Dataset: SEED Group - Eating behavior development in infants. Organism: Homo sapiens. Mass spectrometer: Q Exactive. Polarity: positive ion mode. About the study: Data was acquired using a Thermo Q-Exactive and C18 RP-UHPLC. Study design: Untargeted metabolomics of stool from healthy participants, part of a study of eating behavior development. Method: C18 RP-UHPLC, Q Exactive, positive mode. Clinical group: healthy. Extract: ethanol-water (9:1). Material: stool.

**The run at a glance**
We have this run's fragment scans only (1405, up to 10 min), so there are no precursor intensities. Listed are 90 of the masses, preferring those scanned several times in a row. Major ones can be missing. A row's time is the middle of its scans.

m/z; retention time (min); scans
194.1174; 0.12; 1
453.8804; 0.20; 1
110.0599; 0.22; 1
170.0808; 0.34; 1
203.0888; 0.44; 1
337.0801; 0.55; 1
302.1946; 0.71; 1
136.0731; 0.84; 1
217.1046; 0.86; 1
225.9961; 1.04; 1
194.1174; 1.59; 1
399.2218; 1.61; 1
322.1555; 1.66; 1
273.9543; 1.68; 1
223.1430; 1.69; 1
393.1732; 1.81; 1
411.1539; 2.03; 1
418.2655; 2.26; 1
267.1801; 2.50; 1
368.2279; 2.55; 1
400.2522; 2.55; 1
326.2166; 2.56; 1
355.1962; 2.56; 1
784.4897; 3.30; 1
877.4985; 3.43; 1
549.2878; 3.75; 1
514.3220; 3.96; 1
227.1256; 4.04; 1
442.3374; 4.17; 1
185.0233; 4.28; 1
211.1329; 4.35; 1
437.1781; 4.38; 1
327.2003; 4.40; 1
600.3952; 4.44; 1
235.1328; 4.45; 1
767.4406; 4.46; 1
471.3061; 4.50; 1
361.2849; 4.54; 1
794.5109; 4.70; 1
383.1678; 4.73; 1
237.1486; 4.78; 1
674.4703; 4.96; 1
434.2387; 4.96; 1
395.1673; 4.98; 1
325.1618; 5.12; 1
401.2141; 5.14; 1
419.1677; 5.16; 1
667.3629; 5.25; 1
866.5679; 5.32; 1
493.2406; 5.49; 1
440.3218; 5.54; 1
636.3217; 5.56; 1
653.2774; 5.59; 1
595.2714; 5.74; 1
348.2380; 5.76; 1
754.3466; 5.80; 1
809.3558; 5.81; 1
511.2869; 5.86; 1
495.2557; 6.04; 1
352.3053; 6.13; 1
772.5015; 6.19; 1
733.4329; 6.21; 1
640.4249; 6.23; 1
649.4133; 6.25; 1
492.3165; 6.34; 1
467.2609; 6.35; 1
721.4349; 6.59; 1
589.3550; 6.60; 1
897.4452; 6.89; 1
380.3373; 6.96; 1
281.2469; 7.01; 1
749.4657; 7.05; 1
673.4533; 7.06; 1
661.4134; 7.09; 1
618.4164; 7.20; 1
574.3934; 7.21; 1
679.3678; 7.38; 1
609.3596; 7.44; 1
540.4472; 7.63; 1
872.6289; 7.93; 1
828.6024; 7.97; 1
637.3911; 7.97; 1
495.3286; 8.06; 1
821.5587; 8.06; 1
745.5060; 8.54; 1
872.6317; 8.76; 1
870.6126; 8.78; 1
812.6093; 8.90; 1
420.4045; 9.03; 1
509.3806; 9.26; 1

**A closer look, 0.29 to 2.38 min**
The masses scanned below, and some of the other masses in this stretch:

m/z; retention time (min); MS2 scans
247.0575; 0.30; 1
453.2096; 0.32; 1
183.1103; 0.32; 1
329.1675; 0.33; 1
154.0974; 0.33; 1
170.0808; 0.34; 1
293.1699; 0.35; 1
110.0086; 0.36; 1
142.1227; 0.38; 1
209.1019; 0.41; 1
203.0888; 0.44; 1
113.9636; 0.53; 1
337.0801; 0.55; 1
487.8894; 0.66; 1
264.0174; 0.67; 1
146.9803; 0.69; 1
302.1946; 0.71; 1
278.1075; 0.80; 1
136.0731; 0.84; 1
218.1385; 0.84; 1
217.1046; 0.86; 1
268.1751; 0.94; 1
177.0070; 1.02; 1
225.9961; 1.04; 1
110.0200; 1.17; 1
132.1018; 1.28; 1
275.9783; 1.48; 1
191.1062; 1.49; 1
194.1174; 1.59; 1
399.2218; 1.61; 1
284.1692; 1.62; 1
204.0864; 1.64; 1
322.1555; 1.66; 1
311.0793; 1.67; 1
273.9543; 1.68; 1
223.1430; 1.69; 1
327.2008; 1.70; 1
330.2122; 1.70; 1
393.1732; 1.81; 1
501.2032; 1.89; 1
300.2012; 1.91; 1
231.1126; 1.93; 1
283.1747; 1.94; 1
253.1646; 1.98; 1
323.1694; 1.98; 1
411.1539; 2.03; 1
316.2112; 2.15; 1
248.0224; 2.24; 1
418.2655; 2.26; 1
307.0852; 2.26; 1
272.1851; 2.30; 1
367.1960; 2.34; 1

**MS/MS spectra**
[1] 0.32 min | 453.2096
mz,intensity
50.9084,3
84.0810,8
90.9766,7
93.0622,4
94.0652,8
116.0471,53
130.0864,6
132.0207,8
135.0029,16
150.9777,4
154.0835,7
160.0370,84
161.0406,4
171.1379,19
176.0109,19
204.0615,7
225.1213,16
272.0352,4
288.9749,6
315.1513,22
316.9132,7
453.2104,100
[M+K]+ of C18H38O10, probably Nonaethylene glycol, OCCOCCOCCOCCOCCOCCOCCOCCOCCO. This ion alone may not settle the call.
Peaks: m/z 171.1379 C10H19O2+; m/z 453.2104 precursor

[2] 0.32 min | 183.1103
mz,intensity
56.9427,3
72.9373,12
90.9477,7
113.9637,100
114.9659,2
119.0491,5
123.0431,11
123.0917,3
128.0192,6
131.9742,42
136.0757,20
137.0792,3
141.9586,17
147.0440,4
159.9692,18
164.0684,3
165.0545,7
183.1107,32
Ion formula probably C7H16N2NaO2+. This ion alone may not settle the call. Much of the strong signal is not assigned to this ion.

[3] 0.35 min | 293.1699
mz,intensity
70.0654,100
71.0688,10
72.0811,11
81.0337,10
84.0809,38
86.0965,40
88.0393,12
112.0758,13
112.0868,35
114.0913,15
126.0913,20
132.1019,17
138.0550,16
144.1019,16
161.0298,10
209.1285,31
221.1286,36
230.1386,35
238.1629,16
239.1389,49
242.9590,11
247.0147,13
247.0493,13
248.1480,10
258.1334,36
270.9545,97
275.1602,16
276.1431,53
Ion formula probably C12H25N2O6+.
Peaks: m/z 70.0654 C4H8N+; m/z 72.0811 C4H10N+; m/z 81.0337 C5H5O+; m/z 84.0809 C5H10N+; m/z 86.0965 C5H12N+; m/z 88.0393 C3H6NO2+; m/z 112.0758 C6H10NO+; m/z 114.0913 C6H12NO+; m/z 126.0913 C7H12NO+; m/z 132.1019 C6H14NO2+; m/z 138.0550 C7H8NO2+; m/z 144.1019 C7H14NO2+; m/z 209.1285 C11H17N2O2+; m/z 221.1286 C12H17N2O2+; m/z 230.1386 C11H20NO4+; m/z 239.1389 C12H19N2O3+; m/z 248.1480 C11H22NO5+; m/z 258.1334 C12H20NO5+; m/z 275.1602 C12H23N2O5+; m/z 276.1431 C12H22NO6+

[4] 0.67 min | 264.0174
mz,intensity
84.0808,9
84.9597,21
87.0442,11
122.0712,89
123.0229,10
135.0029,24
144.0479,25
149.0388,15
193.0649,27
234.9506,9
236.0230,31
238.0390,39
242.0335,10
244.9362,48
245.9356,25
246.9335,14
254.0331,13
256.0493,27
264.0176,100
Mass differences fit CO to 236.0230. Fragments with one fitting formula: 87.0442 C4H7O2+.

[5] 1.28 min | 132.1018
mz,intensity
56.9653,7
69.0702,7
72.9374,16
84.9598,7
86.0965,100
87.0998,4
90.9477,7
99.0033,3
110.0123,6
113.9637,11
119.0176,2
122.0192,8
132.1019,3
C6H14NO2+; most likely C6H13NO2 as [M+H]+. No structure assigned.
Peaks: m/z 69.0702 C5H9+; m/z 86.0965 C5H12N+; m/z 132.1019 precursor
Candidates for C6H13NO2 [M+H]+, with the chance of each: Leucine, CC(C)CC(N)C(=O)O 25%; Isoleucine, CCC(C)C(N)C(=O)O 12%; Norleucine, CCCCC(N)C(=O)O 5%; something else 58%

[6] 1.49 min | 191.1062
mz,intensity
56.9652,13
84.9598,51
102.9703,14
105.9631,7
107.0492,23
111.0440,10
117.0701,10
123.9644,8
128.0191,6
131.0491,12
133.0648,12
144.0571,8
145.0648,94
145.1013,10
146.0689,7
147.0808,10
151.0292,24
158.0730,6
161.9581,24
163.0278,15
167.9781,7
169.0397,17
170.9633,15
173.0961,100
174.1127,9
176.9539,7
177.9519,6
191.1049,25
The ion is C12H15O2+.
Peaks: m/z 107.0492 C7H7O+; m/z 111.0440 C6H7O2+; m/z 117.0701 C9H9+; m/z 131.0491 C9H7O+; m/z 133.0648 C9H9O+; m/z 145.0648 C10H9O+; m/z 145.1013 C11H13+; m/z 147.0808 C10H11O+; m/z 173.0961 C12H13O+; m/z 191.1049 precursor

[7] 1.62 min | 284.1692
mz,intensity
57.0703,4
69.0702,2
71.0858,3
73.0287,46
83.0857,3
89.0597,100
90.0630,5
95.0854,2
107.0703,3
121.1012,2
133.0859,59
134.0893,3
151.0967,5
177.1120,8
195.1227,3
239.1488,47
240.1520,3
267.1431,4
C11H26NO7+; most likely C11H22O7 as [M+NH4]+. No structure assigned. Likely class: Carboxylic acids and derivatives.
Peaks: m/z 73.0287 C3H5O2+; m/z 89.0597 C4H9O2+; m/z 151.0967 C6H15O4+; m/z 177.1120 C8H17O4+; m/z 239.1488 C10H23O6+; m/z 267.1431 C11H23O7+
Candidates for C11H22O7 [M+NH4]+, with the chance of each: O=COCCOCCOCCOCCOCCO (in silico) 21%; something else 79%

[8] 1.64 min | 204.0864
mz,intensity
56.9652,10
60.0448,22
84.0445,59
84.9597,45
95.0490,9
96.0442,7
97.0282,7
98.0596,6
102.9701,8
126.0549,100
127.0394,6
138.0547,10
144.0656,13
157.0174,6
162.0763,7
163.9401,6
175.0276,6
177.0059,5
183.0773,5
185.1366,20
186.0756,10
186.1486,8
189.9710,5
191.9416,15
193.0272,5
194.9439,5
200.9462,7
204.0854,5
The ion is C8H14NO5+.
Peaks: m/z 60.0448 C2H6NO+; m/z 84.0445 C4H6NO+; m/z 95.0490 C6H7O+; m/z 96.0442 C5H6NO+; m/z 97.0282 C5H5O2+; m/z 98.0596 C5H8NO+; m/z 126.0549 C6H8NO2+; m/z 127.0394 C6H7O3+; m/z 138.0547 C7H8NO2+; m/z 144.0656 C6H10NO3+; m/z 162.0763 C6H12NO4+; m/z 186.0756 C8H12NO4+; m/z 204.0854 precursor

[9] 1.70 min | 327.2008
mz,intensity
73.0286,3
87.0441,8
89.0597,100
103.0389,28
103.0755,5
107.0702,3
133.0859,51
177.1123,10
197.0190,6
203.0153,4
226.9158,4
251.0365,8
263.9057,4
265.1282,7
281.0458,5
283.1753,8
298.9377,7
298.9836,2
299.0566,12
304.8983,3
heptaethylene glycol, OCCOCCOCCOCCOCCOCCOCCO; C14H30O8, [M+H]+. No standard was run.
Peaks: m/z 87.0441 C4H7O2+; m/z 89.0597 C4H9O2+ (piece *CCOCCO); m/z 103.0389 C4H7O3+; m/z 103.0755 C5H11O2+; m/z 177.1123 C8H17O4+ (piece *CCOCCOCCOCCO); m/z 265.1282 C11H21O7+; m/z 283.1753 C12H27O7+
Candidates for C14H30O8 [M+H]+, with the chance of each: heptaethylene glycol, OCCOCCOCCOCCOCCOCCOCCO 94%; something else 6%

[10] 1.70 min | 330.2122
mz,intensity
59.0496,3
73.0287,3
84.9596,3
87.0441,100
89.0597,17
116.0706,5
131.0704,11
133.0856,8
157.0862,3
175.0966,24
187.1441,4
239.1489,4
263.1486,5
The ion is C13H32NO8+. This ion alone may not settle the call.
Peaks: m/z 87.0441 C4H7O2+; m/z 89.0597 C4H9O2+; m/z 116.0706 C5H10NO2+; m/z 131.0704 C6H11O3+; m/z 175.0966 C8H15O4+; m/z 263.1486 C12H23O6+

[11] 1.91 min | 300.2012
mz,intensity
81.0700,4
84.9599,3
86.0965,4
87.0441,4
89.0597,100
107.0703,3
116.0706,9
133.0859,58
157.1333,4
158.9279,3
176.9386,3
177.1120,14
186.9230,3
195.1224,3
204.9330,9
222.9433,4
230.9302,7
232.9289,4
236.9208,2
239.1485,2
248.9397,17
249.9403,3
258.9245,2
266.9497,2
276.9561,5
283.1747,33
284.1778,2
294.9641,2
Hexaethylene glycol, OCCOCCOCCOCCOCCOCCO; C12H26O7, [M+NH4]+. No standard was run.
Peaks: m/z 87.0441 C4H7O2+; m/z 89.0597 C4H9O2+ (piece *CCOCCO); m/z 283.1747 C12H27O7+
Candidates for C12H26O7 [M+NH4]+, with the chance of each: Hexaethylene glycol, OCCOCCOCCOCCOCCOCCO 90%; something else 10%

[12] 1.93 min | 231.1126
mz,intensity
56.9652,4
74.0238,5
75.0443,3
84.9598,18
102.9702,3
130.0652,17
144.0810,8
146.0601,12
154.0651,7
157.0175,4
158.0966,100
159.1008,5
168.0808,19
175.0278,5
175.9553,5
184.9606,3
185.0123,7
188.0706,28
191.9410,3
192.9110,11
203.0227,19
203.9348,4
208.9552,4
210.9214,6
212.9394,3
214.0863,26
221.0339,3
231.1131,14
Formula C13H14N2O2, ion [M+H]+. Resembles Tetrahydroharman-3-carboxylic acid (c12ccccc1c1c([nH]2)C(C)NC(C(=O)O)C1) but not peak for peak; possibly an isomer.
Peaks: m/z 74.0238 C2H4NO2+; m/z 130.0652 C9H8N+; m/z 144.0810 C10H10N+; m/z 146.0601 C9H8NO+; m/z 154.0651 C11H8N+; m/z 158.0966 C11H12N+; m/z 168.0808 C12H10N+; m/z 188.0706 C11H10NO2+; m/z 214.0863 C13H12NO2+; m/z 231.1131 precursor

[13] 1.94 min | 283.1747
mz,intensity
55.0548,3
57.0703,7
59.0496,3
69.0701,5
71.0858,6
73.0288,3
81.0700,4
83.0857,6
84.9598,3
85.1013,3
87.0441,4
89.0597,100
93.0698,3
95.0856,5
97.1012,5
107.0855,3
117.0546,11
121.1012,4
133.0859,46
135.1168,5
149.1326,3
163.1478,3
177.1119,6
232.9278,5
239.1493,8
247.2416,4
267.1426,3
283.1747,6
Appears at about the same time as scan 11, and together they fit one molecule, C12H26O7, as [M+NH4]+ there and [M+H]+ here. [M+H]+ of C12H26O7. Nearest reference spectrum Hexaethylene glycol, OCCOCCOCCOCCOCCOCCO; the fit is partial, so an isomer is as likely.
Peaks: m/z 87.0441 C4H7O2+; m/z 89.0597 C4H9O2+; m/z 177.1119 C8H17O4+; m/z 239.1493 C10H23O6+; m/z 283.1747 precursor

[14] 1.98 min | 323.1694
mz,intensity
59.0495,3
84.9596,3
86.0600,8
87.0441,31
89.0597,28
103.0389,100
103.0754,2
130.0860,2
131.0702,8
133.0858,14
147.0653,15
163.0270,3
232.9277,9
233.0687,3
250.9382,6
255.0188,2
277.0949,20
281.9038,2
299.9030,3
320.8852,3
The ion is C14H27O8+.
Peaks: m/z 87.0441 C4H7O2+; m/z 89.0597 C4H9O2+; m/z 103.0389 C4H7O3+; m/z 131.0702 C6H11O3+; m/z 147.0653 C6H11O4+
Candidates for C14H26O8 [M+H]+, with the chance of each: 1,4,7,10,13,16,19-heptaoxacyclohenicosan-2-one, O=C1COCCOCCOCCOCCOCCOCCO1 43%; something else 57%

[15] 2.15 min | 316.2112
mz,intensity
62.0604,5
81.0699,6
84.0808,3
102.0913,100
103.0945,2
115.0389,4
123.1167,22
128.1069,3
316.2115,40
C16H30NO5+; most likely C16H29NO5 as [M+H]+. No structure assigned.
Peaks: m/z 62.0604 C2H8NO+; m/z 81.0699 C6H9+; m/z 102.0913 C5H12NO+; m/z 115.0389 C5H7O3+; m/z 123.1167 C9H15+; m/z 316.2115 precursor
Candidates for C16H29NO5 [M+H]+, with the chance of each: COC(=O)CCC(=O)OCCN1C(C)(C)CC(O)CC1(C)C 11%; CC1(C)CC(OC(=O)CCCC(=O)O)CC(C)(C)N1CCO (in silico) 3%; COC(=O)CCC(=O)OC1CC(C)(C)N(CCO)C(C)(C)C1 (in silico) 3%; something else 83%

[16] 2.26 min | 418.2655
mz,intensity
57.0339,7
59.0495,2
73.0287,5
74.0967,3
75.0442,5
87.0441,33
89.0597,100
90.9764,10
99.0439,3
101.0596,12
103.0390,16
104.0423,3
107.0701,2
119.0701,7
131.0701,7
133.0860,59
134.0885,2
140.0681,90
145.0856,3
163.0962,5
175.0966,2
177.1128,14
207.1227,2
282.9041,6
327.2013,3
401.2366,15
C17H40NO10+; most likely C17H36O10 as [M+NH4]+. No structure assigned.
Peaks: m/z 57.0339 C3H5O+; m/z 73.0287 C3H5O2+; m/z 75.0442 C3H7O2+; m/z 87.0441 C4H7O2+; m/z 89.0597 C4H9O2+; m/z 101.0596 C5H9O2+; m/z 103.0390 C4H7O3+; m/z 119.0701 C5H11O3+; m/z 131.0701 C6H11O3+; m/z 163.0962 C7H15O4+; m/z 177.1128 C8H17O4+; m/z 401.2366 C17H37O10+

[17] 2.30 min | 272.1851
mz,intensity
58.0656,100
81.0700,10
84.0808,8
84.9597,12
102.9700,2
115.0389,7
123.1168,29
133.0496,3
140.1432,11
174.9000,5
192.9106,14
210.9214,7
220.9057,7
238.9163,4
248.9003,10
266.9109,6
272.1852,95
C14H26NO4+; most likely C14H25NO4 as [M+H]+. No structure assigned.
Peaks: m/z 58.0656 C3H8N+; m/z 81.0700 C6H9+; m/z 84.0808 C5H10N+; m/z 115.0389 C5H7O3+; m/z 123.1168 C9H15+; m/z 140.1432 C9H18N+; m/z 272.1852 precursor

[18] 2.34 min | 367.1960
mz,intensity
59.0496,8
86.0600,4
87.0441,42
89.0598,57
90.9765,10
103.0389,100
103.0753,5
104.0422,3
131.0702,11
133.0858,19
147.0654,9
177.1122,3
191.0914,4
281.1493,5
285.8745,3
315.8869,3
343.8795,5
C16H31O9+; most likely C16H30O9 as [M+H]+. No structure assigned.
Peaks: m/z 59.0496 C3H7O+; m/z 87.0441 C4H7O2+; m/z 89.0598 C4H9O2+; m/z 103.0389 C4H7O3+; m/z 103.0753 C5H11O2+; m/z 131.0702 C6H11O3+; m/z 147.0654 C6H11O4+; m/z 191.0914 C8H15O5+
Candidates for C16H30O9 [M+H]+, with the chance of each: O=C1COCCOCCOCCOCCOCCOCCOCCO1 (in silico) 17%; something else 83%

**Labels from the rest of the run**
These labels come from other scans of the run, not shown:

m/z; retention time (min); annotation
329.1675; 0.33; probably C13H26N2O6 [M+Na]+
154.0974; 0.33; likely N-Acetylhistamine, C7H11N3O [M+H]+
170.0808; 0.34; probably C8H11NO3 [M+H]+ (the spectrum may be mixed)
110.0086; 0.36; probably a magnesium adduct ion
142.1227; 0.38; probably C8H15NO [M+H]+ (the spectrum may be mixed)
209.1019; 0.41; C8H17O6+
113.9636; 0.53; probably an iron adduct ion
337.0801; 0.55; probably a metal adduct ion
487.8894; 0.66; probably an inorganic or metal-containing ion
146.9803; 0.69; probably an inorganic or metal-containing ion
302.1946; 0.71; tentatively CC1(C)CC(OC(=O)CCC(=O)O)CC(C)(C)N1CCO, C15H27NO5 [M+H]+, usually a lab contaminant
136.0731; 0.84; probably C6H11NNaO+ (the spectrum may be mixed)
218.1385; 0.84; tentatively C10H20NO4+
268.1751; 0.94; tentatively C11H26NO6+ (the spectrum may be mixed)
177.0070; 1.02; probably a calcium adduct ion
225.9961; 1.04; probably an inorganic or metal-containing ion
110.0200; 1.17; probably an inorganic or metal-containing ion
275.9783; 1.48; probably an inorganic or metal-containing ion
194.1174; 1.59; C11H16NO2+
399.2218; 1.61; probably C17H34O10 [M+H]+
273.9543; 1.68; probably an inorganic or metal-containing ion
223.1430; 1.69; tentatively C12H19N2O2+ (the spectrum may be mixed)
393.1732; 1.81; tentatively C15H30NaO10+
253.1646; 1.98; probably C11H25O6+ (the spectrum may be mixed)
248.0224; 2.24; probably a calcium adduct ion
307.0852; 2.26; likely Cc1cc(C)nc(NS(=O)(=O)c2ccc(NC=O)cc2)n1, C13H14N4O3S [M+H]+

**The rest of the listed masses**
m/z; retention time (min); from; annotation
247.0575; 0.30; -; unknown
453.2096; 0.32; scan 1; likely Nonaethylene glycol, C18H38O10 [M+K]+, usually a lab contaminant
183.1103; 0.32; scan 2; tentatively C7H16N2NaO2+ (the spectrum may be mixed)
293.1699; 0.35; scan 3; tentatively C12H25N2O6+
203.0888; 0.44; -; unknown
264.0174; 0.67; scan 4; unknown
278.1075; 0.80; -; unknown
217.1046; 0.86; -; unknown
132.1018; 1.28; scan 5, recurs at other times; probably C6H13NO2 [M+H]+ (perhaps background, or a peak's tail)
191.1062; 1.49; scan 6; C12H15O2+
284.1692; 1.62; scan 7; probably C11H22O7 [M+NH4]+
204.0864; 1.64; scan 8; C8H14NO5+
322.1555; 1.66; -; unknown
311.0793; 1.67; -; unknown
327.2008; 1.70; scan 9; heptaethylene glycol, C14H30O8 [M+H]+, usually a lab contaminant
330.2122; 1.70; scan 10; probably C13H32NO8+
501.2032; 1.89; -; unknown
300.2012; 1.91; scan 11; Hexaethylene glycol, C12H26O7 [M+NH4]+, usually a lab contaminant
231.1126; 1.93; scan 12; tentatively Tetrahydroharman-3-carboxylic acid or an isomer, C13H14N2O2 [M+H]+
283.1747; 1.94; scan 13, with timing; probably [M+H]+ of the molecule that gives 300.2012 (Hexaethylene glycol), usually a lab contaminant
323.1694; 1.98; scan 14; C14H27O8+
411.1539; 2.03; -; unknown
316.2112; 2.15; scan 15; probably C16H29NO5 [M+H]+
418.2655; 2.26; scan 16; probably C17H36O10 [M+NH4]+
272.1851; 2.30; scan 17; probably C14H25NO4 [M+H]+
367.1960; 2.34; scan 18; probably C16H30O9 [M+H]+

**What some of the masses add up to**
- At 1.91 min, 2 masses probably come from one molecule, Hexaethylene glycol (C12H26O7), usually a lab contaminant: 300.2012 [M+NH4]+ and 283.1747 [M+H]+.